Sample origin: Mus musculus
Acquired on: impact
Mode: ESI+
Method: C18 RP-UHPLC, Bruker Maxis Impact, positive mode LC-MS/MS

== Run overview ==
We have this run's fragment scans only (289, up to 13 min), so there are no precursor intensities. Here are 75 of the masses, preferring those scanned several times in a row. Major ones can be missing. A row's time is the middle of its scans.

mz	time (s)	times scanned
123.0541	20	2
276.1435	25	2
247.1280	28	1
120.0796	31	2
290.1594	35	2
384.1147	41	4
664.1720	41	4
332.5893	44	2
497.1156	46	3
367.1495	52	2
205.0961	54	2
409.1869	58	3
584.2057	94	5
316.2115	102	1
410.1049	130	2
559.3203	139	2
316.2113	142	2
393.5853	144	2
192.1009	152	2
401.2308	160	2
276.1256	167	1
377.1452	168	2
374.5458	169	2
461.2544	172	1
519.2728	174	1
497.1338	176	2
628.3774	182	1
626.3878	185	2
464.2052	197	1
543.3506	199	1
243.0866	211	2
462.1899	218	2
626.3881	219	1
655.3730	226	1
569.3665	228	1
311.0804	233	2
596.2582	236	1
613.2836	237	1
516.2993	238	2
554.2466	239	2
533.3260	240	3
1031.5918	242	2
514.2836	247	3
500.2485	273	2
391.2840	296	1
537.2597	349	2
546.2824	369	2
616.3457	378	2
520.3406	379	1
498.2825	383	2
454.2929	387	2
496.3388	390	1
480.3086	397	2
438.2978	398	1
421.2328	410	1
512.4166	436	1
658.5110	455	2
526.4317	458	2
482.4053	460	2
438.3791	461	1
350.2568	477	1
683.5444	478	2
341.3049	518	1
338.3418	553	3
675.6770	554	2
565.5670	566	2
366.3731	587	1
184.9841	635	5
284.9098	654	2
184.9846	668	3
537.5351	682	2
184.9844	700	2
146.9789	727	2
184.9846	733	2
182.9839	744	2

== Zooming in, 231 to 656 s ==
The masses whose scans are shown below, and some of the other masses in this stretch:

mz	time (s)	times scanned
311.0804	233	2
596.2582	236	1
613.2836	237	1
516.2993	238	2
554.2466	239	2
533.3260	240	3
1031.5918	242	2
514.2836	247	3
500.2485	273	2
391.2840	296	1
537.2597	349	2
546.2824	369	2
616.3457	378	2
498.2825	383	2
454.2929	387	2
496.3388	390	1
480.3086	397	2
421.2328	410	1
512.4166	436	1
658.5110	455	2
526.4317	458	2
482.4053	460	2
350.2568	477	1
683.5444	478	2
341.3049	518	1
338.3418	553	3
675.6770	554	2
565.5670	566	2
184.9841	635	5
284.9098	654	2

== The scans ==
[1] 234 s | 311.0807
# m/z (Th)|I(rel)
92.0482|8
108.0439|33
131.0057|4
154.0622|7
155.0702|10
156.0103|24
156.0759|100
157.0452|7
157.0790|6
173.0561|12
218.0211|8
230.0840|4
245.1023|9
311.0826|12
Likely Sulfadimethoxine, COc1cc(NS(=O)(=O)c2ccc(N)cc2)nc(OC)n1 (C12H14N4O4S, [M+H]+). Estimated probability 0.78.
Chance of each structure for C12H14N4O4S [M+H]+:
  78% Sulfadimethoxine, COc1cc(NS(=O)(=O)c2ccc(N)cc2)nc(OC)n1
  9% sulphamoprine, COc1cc(OC)nc(NS(=O)(=O)c2ccc(N)cc2)n1
  5% Sulfadoxine, COc1ncnc(NS(=O)(=O)c2ccc(N)cc2)c1OC
  8% not listed
Peak formulas, by exact mass:
  245.1023 C12H13N4O2+ (H2O2S lost)
  218.0211 C6H8N3O4S+ (C6H7N lost)
  173.0561 C9H7N3O+•
  156.0759 C6H10N3O2+
  156.0103 C6H6NO2S+
  108.0439 C6H6NO+
  92.0482 C6H6N+

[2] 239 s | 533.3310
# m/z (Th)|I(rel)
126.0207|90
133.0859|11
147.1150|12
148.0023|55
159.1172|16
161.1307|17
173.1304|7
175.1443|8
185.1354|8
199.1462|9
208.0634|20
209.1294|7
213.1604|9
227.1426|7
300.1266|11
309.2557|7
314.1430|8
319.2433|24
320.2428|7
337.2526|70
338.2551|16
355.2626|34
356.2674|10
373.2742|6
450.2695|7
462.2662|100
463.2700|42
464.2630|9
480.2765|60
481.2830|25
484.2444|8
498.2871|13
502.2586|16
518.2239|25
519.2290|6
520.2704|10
Fragments with one fitting formula: 161.1307 C12H17+, 147.1150 C11H15+, 133.0859 C6H13O3+.

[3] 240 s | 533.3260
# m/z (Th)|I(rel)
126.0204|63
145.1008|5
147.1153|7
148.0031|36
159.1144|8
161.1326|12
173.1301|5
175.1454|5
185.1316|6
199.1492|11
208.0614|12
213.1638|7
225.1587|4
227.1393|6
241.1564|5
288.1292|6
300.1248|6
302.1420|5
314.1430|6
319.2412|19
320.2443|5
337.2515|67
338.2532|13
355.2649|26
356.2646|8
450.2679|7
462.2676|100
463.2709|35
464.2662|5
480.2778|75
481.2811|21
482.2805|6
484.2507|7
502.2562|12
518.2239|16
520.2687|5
The ion is C26H49N2O7S+.

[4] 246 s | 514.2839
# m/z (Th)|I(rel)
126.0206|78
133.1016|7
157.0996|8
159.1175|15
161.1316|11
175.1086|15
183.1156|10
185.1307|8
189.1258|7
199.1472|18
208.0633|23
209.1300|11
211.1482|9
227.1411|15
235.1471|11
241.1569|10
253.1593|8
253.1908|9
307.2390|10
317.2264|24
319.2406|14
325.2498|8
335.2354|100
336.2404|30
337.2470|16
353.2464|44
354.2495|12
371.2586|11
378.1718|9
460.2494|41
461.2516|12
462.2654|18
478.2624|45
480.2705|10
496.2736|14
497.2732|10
Tentatively 7-oxo-taurodeoxycholate, CC(CCC(=O)NCCS(=O)(=O)O)C1CCC2C3C(=O)CC4CC(O)CCC4(C)C3CC(O)C12C (C26H43NO7S, [M+H]+). Estimated probability 0.68. Likely class: Steroids and steroid derivatives.
Chance of each structure for C26H43NO7S [M+H]+:
  68% 7-oxo-taurodeoxycholate, CC(CCC(=O)NCCS(=O)(=O)O)C1CCC2C3C(=O)CC4CC(O)CCC4(C)C3CC(O)C12C
  32% not listed
Peak formulas, by exact mass:
  460.2494 C26H38NO4S+ (3 H2O lost)
  371.2586 C21H39O3S+
  335.2354 C24H31O+
  325.2498 C23H33O+
  319.2406 C24H31+
  317.2264 C21H33S+
  307.2390 C23H31+
  253.1593 C15H25OS+
  241.1569 C17H21O+
  235.1471 C18H19+
  227.1411 C16H19O+
  209.1300 C16H17+
  208.0633 C7H14NO4S+
  199.1472 C15H19+
  189.1258 C13H17O+
  185.1307 C14H17+
  183.1156 C14H15+
  161.1316 C12H17+
  157.0996 C12H13+
  126.0206 C2H8NO3S+

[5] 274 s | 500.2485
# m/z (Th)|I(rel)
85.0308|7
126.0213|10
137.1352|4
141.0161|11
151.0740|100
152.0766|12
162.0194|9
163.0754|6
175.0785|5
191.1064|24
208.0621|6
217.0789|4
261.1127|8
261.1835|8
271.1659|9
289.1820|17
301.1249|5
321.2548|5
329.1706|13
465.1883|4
C24H38NO10+; most likely C24H34O10 as [M+NH4]+. No structure assigned. A better scan would help confirm this. Estimated probability 0.92.
Peak formulas, by exact mass:
  301.1249 C14H21O7+
  289.1820 C21H23N+•
  271.1659 C18H23O2+
  261.1835 C17H25O2+
  191.1064 C12H15O2+
  151.0740 C9H11O2+

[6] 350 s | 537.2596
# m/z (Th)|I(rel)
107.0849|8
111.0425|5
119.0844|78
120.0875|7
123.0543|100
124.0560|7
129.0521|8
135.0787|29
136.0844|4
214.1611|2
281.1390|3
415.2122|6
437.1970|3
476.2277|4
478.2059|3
Fragments with one fitting formula: 119.0844 C9H11+, 107.0849 C8H11+.

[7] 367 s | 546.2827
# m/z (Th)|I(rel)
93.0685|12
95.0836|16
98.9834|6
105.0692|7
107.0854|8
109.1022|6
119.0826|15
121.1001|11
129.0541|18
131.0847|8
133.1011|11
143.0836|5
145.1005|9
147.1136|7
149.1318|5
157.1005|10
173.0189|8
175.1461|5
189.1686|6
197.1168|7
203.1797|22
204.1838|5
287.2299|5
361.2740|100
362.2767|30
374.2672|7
The ion is C26H45NO9P+.

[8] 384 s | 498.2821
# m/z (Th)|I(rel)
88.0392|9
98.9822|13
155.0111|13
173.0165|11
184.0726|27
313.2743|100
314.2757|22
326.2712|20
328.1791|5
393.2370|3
Ion formula probably C22H45NO9P+. A better scan would help confirm this.

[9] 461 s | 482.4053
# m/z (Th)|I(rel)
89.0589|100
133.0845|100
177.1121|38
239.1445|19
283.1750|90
C25H56NO7+; most likely C25H52O7 as [M+NH4]+. No structure assigned. A better scan would help confirm this. Estimated probability 0.84.
Chance of each structure for C25H52O7 [M+NH4]+:
  22% CCCCCCCCCCCCCOCCOCCOCCOCCOCCOCCO
  6% CCCCCCCCCCCC(C)OCCOCCOCCOCCOCCOCCO (in silico)
  72% not listed

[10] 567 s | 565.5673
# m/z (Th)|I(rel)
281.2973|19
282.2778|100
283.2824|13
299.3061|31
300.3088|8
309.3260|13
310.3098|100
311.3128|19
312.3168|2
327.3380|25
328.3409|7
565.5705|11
Ion formula probably C36H73N2O2+. The call may need more than this one scan. Estimated probability 0.83.
Chance of each structure for C36H72N2O2 [M+H]+:
  11% N-[2-(hexadecanoylamino)ethyl]octadecanamide, CCCCCCCCCCCCCCCCCC(=O)NCCNC(=O)CCCCCCCCCCCCCCC
  5% CCCCCCCCCCCCCCCC(=O)NCCN(CC)C(=O)CCCCCCCCCCCCCCC (in silico)
  84% not listed
Peak formulas, by exact mass:
  310.3098 C20H40NO+
  309.3260 C20H41N2+
  282.2778 C18H36NO+

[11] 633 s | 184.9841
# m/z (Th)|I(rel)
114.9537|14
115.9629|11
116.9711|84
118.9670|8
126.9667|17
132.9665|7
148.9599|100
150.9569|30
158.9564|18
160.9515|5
Reads as inorganic or metal-containing ion. Estimated probability 0.80.

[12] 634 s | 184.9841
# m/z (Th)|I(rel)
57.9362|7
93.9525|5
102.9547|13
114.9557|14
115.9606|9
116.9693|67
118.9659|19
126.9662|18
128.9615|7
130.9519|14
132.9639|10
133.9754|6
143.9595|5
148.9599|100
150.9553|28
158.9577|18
Reads as inorganic or metal-containing ion. Estimated probability 0.80.

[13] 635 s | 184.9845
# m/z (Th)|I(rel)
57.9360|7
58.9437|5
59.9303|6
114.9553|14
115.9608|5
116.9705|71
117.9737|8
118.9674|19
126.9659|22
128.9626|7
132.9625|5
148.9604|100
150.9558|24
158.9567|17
Reads as inorganic or metal-containing ion. Estimated probability 0.80.

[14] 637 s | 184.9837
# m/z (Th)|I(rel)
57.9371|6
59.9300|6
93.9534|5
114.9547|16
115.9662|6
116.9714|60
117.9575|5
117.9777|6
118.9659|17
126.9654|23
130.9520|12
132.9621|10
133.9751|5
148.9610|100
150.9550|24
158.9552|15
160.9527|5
Reads as inorganic or metal-containing ion. Estimated probability 0.80.

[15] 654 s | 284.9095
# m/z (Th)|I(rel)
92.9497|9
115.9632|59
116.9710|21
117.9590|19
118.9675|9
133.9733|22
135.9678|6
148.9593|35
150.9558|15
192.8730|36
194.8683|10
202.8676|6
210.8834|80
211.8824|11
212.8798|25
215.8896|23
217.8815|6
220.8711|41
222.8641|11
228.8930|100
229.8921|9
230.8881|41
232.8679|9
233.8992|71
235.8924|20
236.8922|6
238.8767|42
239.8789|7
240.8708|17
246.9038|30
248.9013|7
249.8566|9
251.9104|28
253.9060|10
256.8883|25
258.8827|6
Reads as inorganic or metal-containing ion. Estimated probability 0.80.

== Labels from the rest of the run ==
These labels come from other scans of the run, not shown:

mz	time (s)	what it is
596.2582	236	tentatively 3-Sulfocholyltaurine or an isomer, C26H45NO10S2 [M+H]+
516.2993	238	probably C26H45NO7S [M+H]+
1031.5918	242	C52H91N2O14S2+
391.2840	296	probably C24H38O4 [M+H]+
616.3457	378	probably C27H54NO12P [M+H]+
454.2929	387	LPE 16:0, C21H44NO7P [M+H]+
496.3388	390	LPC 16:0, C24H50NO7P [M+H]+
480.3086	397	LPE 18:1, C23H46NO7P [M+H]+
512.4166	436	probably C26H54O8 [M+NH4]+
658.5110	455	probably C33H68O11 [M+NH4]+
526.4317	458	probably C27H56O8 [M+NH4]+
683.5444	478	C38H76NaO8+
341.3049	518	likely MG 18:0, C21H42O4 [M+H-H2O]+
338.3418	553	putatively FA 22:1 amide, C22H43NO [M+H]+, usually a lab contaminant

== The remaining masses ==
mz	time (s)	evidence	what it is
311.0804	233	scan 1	likely Sulfadimethoxine, C12H14N4O4S [M+H]+, often an added standard
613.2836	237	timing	probably [M+NH4]+ of the molecule that gives 596.2582 (tentatively 3-Sulfocholyltaurine or an isomer)
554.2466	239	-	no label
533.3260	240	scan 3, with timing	probably [M+NH4]+ of the molecule that gives 516.2993 (C26H45NO7S)
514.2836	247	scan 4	tentatively 7-oxo-taurodeoxycholate, C26H43NO7S [M+H]+
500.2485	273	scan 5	probably C24H34O10 [M+NH4]+
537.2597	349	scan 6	no label
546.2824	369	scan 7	probably C26H45NO9P+
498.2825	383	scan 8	tentatively C22H45NO9P+
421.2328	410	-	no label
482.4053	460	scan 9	probably C25H52O7 [M+NH4]+
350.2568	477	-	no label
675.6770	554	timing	probably [2M+H]+ of the molecule that gives 338.3418 (putatively FA 22:1 amide), usually a lab contaminant
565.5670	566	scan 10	tentatively C36H73N2O2+
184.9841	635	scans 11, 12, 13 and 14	probably an inorganic or metal-containing ion
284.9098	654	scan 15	probably an inorganic or metal-containing ion

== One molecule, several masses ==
- At 236 s, 2 masses probably come from one molecule, tentatively 3-Sulfocholyltaurine or an isomer (C26H45NO10S2): 596.2582 [M+H]+ and 613.2836 [M+NH4]+.
- At 238 s, 2 masses probably come from one molecule, C26H45NO7S: 516.2993 [M+H]+ and 533.3260 [M+NH4]+.
- At 553 s, 2 masses probably come from one molecule, putatively FA 22:1 amide (C22H43NO), usually a lab contaminant: 338.3418 [M+H]+ and 675.6770 [2M+H]+.